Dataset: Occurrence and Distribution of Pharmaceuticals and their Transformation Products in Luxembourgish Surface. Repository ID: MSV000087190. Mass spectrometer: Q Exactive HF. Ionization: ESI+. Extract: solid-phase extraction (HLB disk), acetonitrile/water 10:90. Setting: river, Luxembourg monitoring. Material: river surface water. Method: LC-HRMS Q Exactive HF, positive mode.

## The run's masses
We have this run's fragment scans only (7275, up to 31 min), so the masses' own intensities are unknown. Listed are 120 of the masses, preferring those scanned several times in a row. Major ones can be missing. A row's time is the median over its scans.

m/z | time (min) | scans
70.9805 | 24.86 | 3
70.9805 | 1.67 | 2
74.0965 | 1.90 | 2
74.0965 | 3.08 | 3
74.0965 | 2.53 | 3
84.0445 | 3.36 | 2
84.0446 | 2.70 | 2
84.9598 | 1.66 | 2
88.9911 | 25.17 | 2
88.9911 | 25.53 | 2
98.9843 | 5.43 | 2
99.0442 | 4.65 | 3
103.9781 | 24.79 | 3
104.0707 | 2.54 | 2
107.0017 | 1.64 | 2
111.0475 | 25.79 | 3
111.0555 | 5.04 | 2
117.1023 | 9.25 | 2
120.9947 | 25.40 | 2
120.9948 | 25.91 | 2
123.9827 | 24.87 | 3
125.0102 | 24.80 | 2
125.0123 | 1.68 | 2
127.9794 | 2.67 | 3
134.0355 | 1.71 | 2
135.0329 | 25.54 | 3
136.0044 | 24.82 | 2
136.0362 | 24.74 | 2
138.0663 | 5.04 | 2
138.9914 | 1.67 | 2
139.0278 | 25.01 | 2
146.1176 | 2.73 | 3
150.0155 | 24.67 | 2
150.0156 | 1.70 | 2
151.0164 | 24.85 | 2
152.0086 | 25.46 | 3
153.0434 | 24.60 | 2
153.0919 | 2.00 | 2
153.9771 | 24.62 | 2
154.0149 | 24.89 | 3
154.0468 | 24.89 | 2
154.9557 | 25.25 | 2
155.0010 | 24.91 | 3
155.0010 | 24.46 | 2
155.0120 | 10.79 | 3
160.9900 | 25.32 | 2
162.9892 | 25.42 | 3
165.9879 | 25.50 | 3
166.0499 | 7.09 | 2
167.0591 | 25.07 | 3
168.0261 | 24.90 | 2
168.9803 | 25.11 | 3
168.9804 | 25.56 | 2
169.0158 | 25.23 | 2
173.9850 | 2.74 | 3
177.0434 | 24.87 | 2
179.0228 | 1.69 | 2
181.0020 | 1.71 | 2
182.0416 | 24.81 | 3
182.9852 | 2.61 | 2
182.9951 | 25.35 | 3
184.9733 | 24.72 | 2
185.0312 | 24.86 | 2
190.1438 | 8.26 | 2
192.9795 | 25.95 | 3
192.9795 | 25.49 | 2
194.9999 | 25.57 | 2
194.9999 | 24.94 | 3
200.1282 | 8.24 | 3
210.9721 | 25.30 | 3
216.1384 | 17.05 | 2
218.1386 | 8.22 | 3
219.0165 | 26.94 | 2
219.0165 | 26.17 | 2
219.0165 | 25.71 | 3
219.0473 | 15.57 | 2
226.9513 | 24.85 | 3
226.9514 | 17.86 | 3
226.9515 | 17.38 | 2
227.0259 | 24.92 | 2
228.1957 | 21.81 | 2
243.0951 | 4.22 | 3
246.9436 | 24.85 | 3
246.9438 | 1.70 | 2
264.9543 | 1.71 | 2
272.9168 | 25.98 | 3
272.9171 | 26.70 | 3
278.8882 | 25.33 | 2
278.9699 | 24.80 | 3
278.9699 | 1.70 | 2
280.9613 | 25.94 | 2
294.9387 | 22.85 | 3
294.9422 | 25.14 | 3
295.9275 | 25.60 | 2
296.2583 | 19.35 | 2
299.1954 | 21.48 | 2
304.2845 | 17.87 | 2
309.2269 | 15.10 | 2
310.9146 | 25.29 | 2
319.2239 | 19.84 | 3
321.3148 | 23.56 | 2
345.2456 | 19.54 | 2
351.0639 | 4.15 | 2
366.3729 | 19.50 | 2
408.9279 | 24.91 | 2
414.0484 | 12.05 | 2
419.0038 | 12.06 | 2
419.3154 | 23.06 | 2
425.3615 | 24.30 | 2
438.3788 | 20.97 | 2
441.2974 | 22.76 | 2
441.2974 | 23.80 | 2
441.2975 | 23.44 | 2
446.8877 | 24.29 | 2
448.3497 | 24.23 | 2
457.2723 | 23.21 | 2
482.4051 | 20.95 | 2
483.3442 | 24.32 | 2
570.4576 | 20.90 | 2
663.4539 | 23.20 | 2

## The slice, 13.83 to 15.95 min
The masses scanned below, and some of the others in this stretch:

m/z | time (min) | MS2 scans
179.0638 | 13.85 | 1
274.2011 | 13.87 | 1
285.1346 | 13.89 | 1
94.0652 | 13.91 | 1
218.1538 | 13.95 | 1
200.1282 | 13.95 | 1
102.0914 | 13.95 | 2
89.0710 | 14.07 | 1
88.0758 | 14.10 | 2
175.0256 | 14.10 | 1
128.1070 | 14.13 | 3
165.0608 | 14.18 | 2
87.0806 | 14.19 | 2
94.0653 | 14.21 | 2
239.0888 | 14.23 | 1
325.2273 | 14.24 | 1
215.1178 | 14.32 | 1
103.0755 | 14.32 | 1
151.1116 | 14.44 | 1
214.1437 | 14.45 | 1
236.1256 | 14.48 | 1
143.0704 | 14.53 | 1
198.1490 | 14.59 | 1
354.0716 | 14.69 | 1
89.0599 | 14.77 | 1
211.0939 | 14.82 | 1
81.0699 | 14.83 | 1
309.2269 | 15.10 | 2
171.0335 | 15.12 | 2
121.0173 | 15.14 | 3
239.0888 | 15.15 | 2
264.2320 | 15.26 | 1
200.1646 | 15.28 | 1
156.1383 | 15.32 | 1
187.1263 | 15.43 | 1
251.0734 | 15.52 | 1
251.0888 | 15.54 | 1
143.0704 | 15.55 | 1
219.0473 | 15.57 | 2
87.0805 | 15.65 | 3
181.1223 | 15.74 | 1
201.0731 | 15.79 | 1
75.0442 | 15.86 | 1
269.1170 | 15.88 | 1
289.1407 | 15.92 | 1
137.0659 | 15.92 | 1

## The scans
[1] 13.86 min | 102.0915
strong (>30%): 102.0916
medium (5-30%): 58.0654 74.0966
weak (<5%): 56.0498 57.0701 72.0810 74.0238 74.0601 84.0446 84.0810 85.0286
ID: Composition C5H12NO+; not identified further. (p = 1.00).
Peak formulas, by exact mass: 56.0498 C3H6N+ loss of C2H6O; 57.0701 C4H9+ loss of CH3NO; 58.0654 C3H8N+ loss of C2H4O; 72.0810 C4H10N+ loss of CH2O; 74.0601 C3H8NO+ loss of C2H4; 74.0966 C4H12N+ loss of CO; 84.0810 C5H10N+ loss of H2O; 102.0916 C5H12NO+ (precursor)

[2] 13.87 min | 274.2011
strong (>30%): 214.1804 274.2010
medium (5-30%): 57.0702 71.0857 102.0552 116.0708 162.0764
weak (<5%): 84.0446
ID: Composition C14H28NO4+; not identified further. (p = 1.00). Class: Carboxylic acids and derivatives.
Peak formulas, by exact mass: 57.0702 C4H9+; 71.0857 C5H11+; 102.0552 C4H8NO2+ loss of C10H20O2; 116.0708 C5H10NO2+ loss of C9H18O2; 162.0764 C6H12NO4+ loss of C8H16; 214.1804 C12H24NO2+ loss of C2H4O2; 274.2010 C14H28NO4+ (precursor)

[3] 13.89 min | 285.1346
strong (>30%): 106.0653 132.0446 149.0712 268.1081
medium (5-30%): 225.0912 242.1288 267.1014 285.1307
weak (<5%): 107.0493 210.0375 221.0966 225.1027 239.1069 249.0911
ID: Best ion formula, uncertain: C15H17N4O2+. (p = 0.68).
Ranked candidates for C15H16N4O2 [M+H]+: NC(=O)Nc1ccc(Cc2ccc(NC(N)=O)cc2)cc1: 34%; none of these: 66%
Peak formulas, by exact mass: 106.0653 C7H8N+ loss of C8H9N3O2; 132.0446 C8H6NO+ loss of C7H11N3O; 149.0712 C8H9N2O+ loss of C7H8N2O; 242.1288 C14H16N3O+ loss of HNCO; 268.1081 C15H14N3O2+ loss of NH3

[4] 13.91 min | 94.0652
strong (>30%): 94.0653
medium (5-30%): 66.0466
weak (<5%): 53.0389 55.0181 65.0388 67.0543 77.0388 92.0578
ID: Composition C6H8N+; not identified further. (p = 1.00). Class: Benzene and substituted derivatives.
Peak formulas, by exact mass: 53.0389 C4H5+ loss of C2H3N; 65.0388 C5H5+ loss of CH3N; 67.0543 C5H7+ loss of HCN; 77.0388 C6H5+ loss of NH3

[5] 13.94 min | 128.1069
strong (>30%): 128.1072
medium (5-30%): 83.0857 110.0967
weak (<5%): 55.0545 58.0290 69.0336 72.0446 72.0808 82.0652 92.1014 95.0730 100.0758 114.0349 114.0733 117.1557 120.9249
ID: Composition C7H14NO+; not identified further. (p = 1.00).
Ranked candidates for C7H13NO [M+H]+: N-Cyclohexylformamide, O=CNC1CCCCC1: 20%; none of these: 80%
Peak formulas, by exact mass: 55.0545 C4H7+ loss of C3H7NO; 58.0290 C2H4NO+ loss of C5H10; 69.0336 C4H5O+ loss of C3H9N; 72.0446 C3H6NO+ loss of C4H8; 72.0808 C4H10N+ loss of C3H4O; 82.0652 C5H8N+ loss of C2H6O; 83.0857 C6H11+ loss of CH3NO; 100.0758 C5H10NO+ loss of C2H4; 110.0967 C7H12N+ loss of H2O; 128.1072 C7H14NO+ (precursor)

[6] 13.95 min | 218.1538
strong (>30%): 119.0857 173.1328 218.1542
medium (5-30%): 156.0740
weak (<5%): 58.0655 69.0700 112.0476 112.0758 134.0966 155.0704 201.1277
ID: Composition C14H20NO+; not identified further. (p = 0.99). Class: Benzene and substituted derivatives.
Peak formulas, by exact mass: 69.0700 C5H9+ loss of C9H11NO; 119.0857 C9H11+ loss of C5H9NO; 134.0966 C9H12N+ loss of C5H8O; 173.1328 C13H17+ loss of CH3NO; 218.1542 C14H20NO+ (precursor)

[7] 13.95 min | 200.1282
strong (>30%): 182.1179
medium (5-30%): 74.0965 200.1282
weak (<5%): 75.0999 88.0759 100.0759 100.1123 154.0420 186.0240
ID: Ion C10H18NO3+, likely [M+H]+ of C10H17NO3; structure open. (p = 0.79).
Ranked candidates for C10H17NO3 [M+H]+: 4-(azepan-1-yl)-4-oxobutanoic acid, O=C(O)CCC(=O)N1CCCCCC1: 25%; 4-(cyclohexylamino)-4-oxobutanoic acid, O=C(O)CCC(=O)NC1CCCCC1: 11%; 4-(4-methylpiperidin-1-yl)-4-oxobutanoic acid, CC1CCN(C(=O)CCC(=O)O)CC1: 4%; none of these: 60%
Peak formulas, by exact mass: 74.0965 C4H12N+ loss of C6H6O3; 182.1179 C10H16NO2+ loss of H2O; 200.1282 C10H18NO3+ (precursor)

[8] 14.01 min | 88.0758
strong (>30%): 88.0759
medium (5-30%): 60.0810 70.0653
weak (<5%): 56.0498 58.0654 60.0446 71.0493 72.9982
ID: Ion C4H10NO+, likely [M+H]+ of C4H9NO; structure open. (p = 0.79).
Ranked candidates for C4H9NO [M+H]+: 2-methylazetidin-2-ol, CC1(O)CCN1: 4%; 3-aminobut-3-en-2-ol, C=C(N)C(C)O: 4%; 1-imino-2-methylpropan-2-ol, CC(C)(O)C=N: 3%; none of these: 89%
Peak formulas, by exact mass: 56.0498 C3H6N+ loss of CH4O; 58.0654 C3H8N+ loss of CH2O; 60.0810 C3H10N+ loss of CO; 70.0653 C4H8N+ loss of H2O; 88.0759 C4H10NO+ (precursor)

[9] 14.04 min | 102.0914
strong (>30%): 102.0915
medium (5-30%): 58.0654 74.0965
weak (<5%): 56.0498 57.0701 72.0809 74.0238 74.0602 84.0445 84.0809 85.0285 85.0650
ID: Composition C5H12NO+; not identified further. (p = 1.00).
Peak formulas, by exact mass: 56.0498 C3H6N+ loss of C2H6O; 57.0701 C4H9+ loss of CH3NO; 58.0654 C3H8N+ loss of C2H4O; 72.0809 C4H10N+ loss of CH2O; 74.0602 C3H8NO+ loss of C2H4; 74.0965 C4H12N+ loss of CO; 84.0809 C5H10N+ loss of H2O; 102.0915 C5H12NO+ (precursor)

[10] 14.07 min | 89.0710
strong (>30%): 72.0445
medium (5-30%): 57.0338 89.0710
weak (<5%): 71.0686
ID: Ion C3H9N2O+, likely [M+H]+ of C3H8N2O; structure open. (p = 0.98).
Ranked candidates for C3H8N2O [M+H]+: 1,1-Dimethylurea, CN(C)C(N)=O: 10%; beta-alaninamide, NCCC(N)=O: 10%; Propionohydrazide, CCC(=O)NN: 4%; none of these: 76%
Peak formulas, by exact mass: 72.0445 C3H6NO+ loss of NH3; 89.0710 C3H9N2O+ (precursor)

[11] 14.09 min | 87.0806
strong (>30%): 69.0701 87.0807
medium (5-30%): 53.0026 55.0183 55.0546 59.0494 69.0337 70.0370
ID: Ion C5H11O+, likely [M+H]+ of C5H10O; structure open. (p = 1.00). Class: Organooxygen compounds.
Ranked candidates for C5H10O [M+H]+: Pentanal, CCCCC=O: 37%; Isovaleraldehyde, CC(C)CC=O: 7%; 2-methylbutanal, CCC(C)C=O: 6%; 2-methyl-3-buten-2-ol, C=CC(C)(C)O: 5%; none of these: 45%
Peak formulas, by exact mass: 55.0546 C4H7+ loss of CH4O; 59.0494 C3H7O+ loss of C2H4; 69.0701 C5H9+ loss of H2O; 87.0807 C5H11O+ (precursor)

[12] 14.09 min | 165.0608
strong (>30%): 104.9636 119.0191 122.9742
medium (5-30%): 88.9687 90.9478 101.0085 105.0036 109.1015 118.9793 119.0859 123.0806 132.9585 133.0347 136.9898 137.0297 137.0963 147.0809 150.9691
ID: Reads as magnesium adduct ion (MgC4H13O5+). (p = 0.79)

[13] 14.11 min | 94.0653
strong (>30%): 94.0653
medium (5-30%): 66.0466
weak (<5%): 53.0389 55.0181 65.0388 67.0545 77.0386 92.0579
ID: Composition C6H8N+; not identified further. (p = 1.00). Class: Benzene and substituted derivatives.
Peak formulas, by exact mass: 53.0389 C4H5+ loss of C2H3N; 65.0388 C5H5+ loss of CH3N; 67.0545 C5H7+ loss of HCN; 77.0386 C6H5+ loss of NH3

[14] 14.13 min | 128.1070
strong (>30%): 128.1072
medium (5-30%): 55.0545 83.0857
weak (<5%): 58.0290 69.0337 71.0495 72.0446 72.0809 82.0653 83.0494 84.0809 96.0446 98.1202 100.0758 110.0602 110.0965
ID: Composition C7H14NO+; not identified further. (p = 1.00).
Peak formulas, by exact mass: 55.0545 C4H7+ loss of C3H7NO; 58.0290 C2H4NO+ loss of C5H10; 69.0337 C4H5O+ loss of C3H9N; 71.0495 C4H7O+ loss of C3H7N; 72.0446 C3H6NO+ loss of C4H8; 72.0809 C4H10N+ loss of C3H4O; 82.0653 C5H8N+ loss of C2H6O; 83.0494 C5H7O+ loss of C2H7N; 83.0857 C6H11+ loss of CH3NO; 84.0809 C5H10N+ loss of C2H4O; 100.0758 C5H10NO+ loss of C2H4; 110.0965 C7H12N+ loss of H2O; 128.1072 C7H14NO+ (precursor)

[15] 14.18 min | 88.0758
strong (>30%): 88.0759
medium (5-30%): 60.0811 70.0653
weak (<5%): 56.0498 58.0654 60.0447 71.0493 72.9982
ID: Ion C4H10NO+, likely [M+H]+ of C4H9NO; structure open. (p = 0.79).
Ranked candidates for C4H9NO [M+H]+: 2-methylazetidin-2-ol, CC1(O)CCN1: 4%; 3-aminobut-3-en-2-ol, C=C(N)C(C)O: 4%; 1-imino-2-methylpropan-2-ol, CC(C)(O)C=N: 3%; none of these: 89%
Peak formulas, by exact mass: 56.0498 C3H6N+ loss of CH4O; 58.0654 C3H8N+ loss of CH2O; 60.0447 C2H6NO+ loss of C2H4; 60.0811 C3H10N+ loss of CO; 70.0653 C4H8N+ loss of H2O; 71.0493 C4H7O+ loss of NH3; 88.0759 C4H10NO+ (precursor)

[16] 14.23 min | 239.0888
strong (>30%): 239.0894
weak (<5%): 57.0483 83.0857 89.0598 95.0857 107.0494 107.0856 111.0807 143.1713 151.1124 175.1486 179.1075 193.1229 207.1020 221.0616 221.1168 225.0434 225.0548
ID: Best ion formula, uncertain: C10H16NaO5+. Another ion of the same compound would help confirm this.

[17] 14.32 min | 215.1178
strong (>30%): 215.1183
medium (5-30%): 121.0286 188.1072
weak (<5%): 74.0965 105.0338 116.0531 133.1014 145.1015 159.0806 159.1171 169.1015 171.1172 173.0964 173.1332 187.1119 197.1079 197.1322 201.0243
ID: Precursor loses H2O to 197.1079, HCN to 188.1072. Small ions: 171.1172 C13H15+, 169.1015 C13H13+, 159.1171 C12H15+, 145.1015 C11H13+, 133.1014 C10H13+, 74.0965 C4H12N+. Formula: undetermined. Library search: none.

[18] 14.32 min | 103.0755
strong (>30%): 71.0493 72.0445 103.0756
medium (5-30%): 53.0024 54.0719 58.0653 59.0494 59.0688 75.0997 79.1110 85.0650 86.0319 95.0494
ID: Ion C5H11O2+, likely [M+H]+ of C5H10O2; structure open. (p = 0.99).
Ranked candidates for C5H10O2 [M+H]+: Methyl isobutyrate, COC(=O)C(C)C: 7%; Methyl butyrate, CCCC(=O)OC: 6%; 3-methoxy-2-methyloxetane, COC1COC1C: 4%; none of these: 83%
Peak formulas, by exact mass: 59.0494 C3H7O+ loss of C2H4O; 71.0493 C4H7O+ loss of CH4O; 85.0650 C5H9O+ loss of H2O; 103.0756 C5H11O2+ (precursor)

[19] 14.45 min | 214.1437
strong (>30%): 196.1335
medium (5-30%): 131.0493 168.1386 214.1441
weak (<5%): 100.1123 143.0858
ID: Ion C11H20NO3+, likely [M+H]+ of C11H19NO3; structure open. (p = 0.95).
Ranked candidates for C11H19NO3 [M+H]+: CNC(=O)C1CCC(C)(C(=O)O)C1(C)C: 10%; CNC(=O)C1(C)CCC(C(=O)O)C1(C)C: 4%; none of these: 86%
Peak formulas, by exact mass: 168.1386 C10H18NO+ loss of CH2O2; 196.1335 C11H18NO2+ loss of H2O; 214.1441 C11H20NO3+ (precursor)

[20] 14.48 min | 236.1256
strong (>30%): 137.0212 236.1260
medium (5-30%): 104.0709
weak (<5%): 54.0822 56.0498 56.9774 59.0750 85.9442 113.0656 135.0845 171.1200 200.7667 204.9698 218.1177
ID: Appears at about the same time as scan 19, and together they fit one molecule, C11H19NO3, as [M+H]+ there and [M+Na]+ here. The ion is then C11H19NNaO3+.
Ranked candidates for C11H19NO3 [M+Na]+: C7-HSL, CCCCCCC(=O)NC1CCOC1=O: 36%; none of these: 64%
Peak formulas, by exact mass: 56.0498 C3H6N+ loss of C8H13NaO3; 104.0709 C4H10NO2+ loss of C7H9NaO; 137.0212 C5H6NaO3+ loss of C6H13N; 236.1260 C11H19NNaO3+ (precursor)

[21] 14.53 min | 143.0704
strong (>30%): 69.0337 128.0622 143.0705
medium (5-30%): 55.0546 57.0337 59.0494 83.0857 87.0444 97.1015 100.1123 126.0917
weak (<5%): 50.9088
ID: Composition C7H11O3+; not identified further. (p = 0.97).
Ranked candidates for C7H10O3 [M+H]+: Glycidyl methacrylate, C=C(C)C(=O)OCC1CO1: 11%; 4-hydroxybut-2-ynyl propanoate, CCC(=O)OCC#CCO: 3%; none of these: 86%
Peak formulas, by exact mass: 55.0546 C4H7+ loss of C3H4O3; 57.0337 C3H5O+ loss of C4H6O2; 59.0494 C3H7O+ loss of C4H4O2; 69.0337 C4H5O+ loss of C3H6O2; 87.0444 C4H7O2+ loss of C3H4O; 143.0705 C7H11O3+ (precursor)

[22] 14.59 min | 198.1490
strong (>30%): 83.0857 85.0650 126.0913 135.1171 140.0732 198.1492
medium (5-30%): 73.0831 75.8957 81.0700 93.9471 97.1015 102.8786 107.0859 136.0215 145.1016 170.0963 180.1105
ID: Best ion formula, uncertain: C11H20NO2+. (p = 0.84).
Peak formulas, by exact mass: 81.0700 C6H9+ loss of C5H11NO2; 83.0857 C6H11+ loss of C5H9NO2; 85.0650 C5H9O+ loss of C6H11NO; 97.1015 C7H13+ loss of C4H7NO2; 107.0859 C8H11+ loss of C3H9NO2; 126.0913 C7H12NO+ loss of C4H8O; 135.1171 C10H15+ loss of CH5NO2; 145.1016 C11H13+ loss of 2 H2O + NH3; 198.1492 C11H20NO2+ (precursor)

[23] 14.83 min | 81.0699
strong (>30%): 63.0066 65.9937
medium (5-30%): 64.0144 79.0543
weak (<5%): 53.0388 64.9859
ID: Composition C6H9+; not identified further. Possibly formed in the source.

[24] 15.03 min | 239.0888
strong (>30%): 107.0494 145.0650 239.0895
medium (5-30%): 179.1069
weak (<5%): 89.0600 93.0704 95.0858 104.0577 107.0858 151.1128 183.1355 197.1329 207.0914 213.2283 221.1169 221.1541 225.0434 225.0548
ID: Composition C10H16NaO5+; not identified further. Another ion of the same compound would help confirm this. (p = 0.96).
Peak formulas, by exact mass: 89.0600 C4H9O2+ loss of C6H7NaO3; 95.0858 C7H11+ loss of C3H5NaO5; 107.0494 C7H7O+; 145.0650 C10H9O+; 239.0895 C10H16NaO5+ (precursor)

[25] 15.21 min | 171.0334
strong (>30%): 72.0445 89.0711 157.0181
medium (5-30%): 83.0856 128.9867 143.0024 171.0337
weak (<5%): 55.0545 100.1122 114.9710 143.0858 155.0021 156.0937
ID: Reads as calcium adduct ion (CaC7H10NNa+). This scan alone may not settle the call. (p = 0.71)

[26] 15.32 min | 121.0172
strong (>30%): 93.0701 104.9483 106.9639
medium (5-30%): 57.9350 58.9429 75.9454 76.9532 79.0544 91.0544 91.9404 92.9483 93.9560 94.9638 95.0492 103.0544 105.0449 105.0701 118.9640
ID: Formula: undetermined. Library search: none.

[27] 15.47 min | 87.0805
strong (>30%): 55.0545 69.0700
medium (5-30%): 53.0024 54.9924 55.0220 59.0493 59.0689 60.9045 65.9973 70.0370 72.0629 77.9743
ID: Ion C5H11O+, likely [M+H]+ of C5H10O; structure open. (p = 0.93). Class: Organooxygen compounds. This scan alone may not settle the call.
Ranked candidates for C5H10O [M+H]+: Pentanal, CCCCC=O: 33%; Isovaleraldehyde, CC(C)CC=O: 7%; 2-methylbutanal, CCC(C)C=O: 6%; 2-methyl-3-buten-2-ol, C=CC(C)(C)O: 4%; none of these: 50%
Peak formulas, by exact mass: 55.0545 C4H7+ loss of CH4O; 59.0493 C3H7O+ loss of C2H4; 69.0700 C5H9+ loss of H2O

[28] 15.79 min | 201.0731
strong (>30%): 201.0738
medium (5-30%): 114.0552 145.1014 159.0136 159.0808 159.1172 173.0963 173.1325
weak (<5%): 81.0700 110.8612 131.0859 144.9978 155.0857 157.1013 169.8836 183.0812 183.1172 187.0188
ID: Small ions: 155.0857 C12H11+. Formula: undetermined. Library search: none.

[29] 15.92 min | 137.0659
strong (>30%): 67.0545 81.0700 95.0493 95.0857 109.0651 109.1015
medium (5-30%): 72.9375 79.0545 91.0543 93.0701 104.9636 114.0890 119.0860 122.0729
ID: Formula: undetermined. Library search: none.

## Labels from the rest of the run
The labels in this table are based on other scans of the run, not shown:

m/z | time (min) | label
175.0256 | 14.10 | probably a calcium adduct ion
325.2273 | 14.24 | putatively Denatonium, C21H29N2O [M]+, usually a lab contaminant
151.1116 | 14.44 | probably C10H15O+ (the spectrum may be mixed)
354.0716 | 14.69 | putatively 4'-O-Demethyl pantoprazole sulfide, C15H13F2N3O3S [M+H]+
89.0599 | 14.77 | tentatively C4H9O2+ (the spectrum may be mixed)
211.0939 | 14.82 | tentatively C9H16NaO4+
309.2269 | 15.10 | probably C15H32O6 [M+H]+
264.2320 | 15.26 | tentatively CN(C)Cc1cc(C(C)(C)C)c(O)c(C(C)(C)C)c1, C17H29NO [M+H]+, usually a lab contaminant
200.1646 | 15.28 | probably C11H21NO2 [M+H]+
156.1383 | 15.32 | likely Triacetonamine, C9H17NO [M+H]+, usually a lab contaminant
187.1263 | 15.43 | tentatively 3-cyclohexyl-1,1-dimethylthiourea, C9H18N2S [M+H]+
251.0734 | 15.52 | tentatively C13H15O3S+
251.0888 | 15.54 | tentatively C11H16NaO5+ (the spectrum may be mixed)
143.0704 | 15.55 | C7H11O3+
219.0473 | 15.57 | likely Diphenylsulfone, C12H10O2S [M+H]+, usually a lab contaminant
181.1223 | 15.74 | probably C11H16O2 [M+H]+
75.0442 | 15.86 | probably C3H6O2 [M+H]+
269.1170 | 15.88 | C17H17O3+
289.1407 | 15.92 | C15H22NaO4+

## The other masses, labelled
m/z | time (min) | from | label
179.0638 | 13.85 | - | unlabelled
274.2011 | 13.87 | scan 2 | C14H28NO4+
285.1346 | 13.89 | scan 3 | tentatively C15H17N4O2+
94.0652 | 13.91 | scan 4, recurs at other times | C6H8N+ (perhaps background, or a peak's tail)
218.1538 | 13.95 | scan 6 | C14H20NO+
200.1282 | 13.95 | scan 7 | probably C10H17NO3 [M+H]+
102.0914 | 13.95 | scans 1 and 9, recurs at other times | C5H12NO+ (perhaps background, or a peak's tail)
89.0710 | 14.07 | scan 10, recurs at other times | probably C3H8N2O [M+H]+ (perhaps background, or a peak's tail)
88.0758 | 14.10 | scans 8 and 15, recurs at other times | probably C4H9NO [M+H]+ (perhaps background, or a peak's tail)
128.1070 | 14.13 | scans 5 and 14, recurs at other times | C7H14NO+ (perhaps background, or a peak's tail)
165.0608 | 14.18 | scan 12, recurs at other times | probably a magnesium adduct ion (perhaps background, or a peak's tail)
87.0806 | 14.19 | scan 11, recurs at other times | probably C5H10O [M+H]+ (perhaps background, or a peak's tail)
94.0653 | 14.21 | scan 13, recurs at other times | C6H8N+ (perhaps background, or a peak's tail)
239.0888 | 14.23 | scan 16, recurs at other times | tentatively C10H16NaO5+ (perhaps background, or a peak's tail)
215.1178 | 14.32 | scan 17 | unlabelled
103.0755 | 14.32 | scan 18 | probably C5H10O2 [M+H]+
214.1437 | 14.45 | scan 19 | probably C11H19NO3 [M+H]+
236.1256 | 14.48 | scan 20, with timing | probably [M+Na]+ of the molecule that gives 214.1437 (C11H19NO3)
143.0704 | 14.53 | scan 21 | C7H11O3+
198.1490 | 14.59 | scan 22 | tentatively C11H20NO2+
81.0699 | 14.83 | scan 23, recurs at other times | probably C6H9+ (perhaps background, or a peak's tail)
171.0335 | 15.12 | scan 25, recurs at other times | probably a calcium adduct ion (perhaps background, or a peak's tail)
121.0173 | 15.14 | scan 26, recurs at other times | unlabelled (perhaps background, or a peak's tail)
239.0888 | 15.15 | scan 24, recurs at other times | probably C10H16NaO5+ (perhaps background, or a peak's tail)
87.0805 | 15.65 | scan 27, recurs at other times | probably C5H10O [M+H]+ (perhaps background, or a peak's tail)
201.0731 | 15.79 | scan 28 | unlabelled
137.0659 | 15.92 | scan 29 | unlabelled

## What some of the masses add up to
- At 14.45 min, 2 masses probably come from one molecule, C11H19NO3: 214.1437 [M+H]+ and 236.1256 [M+Na]+.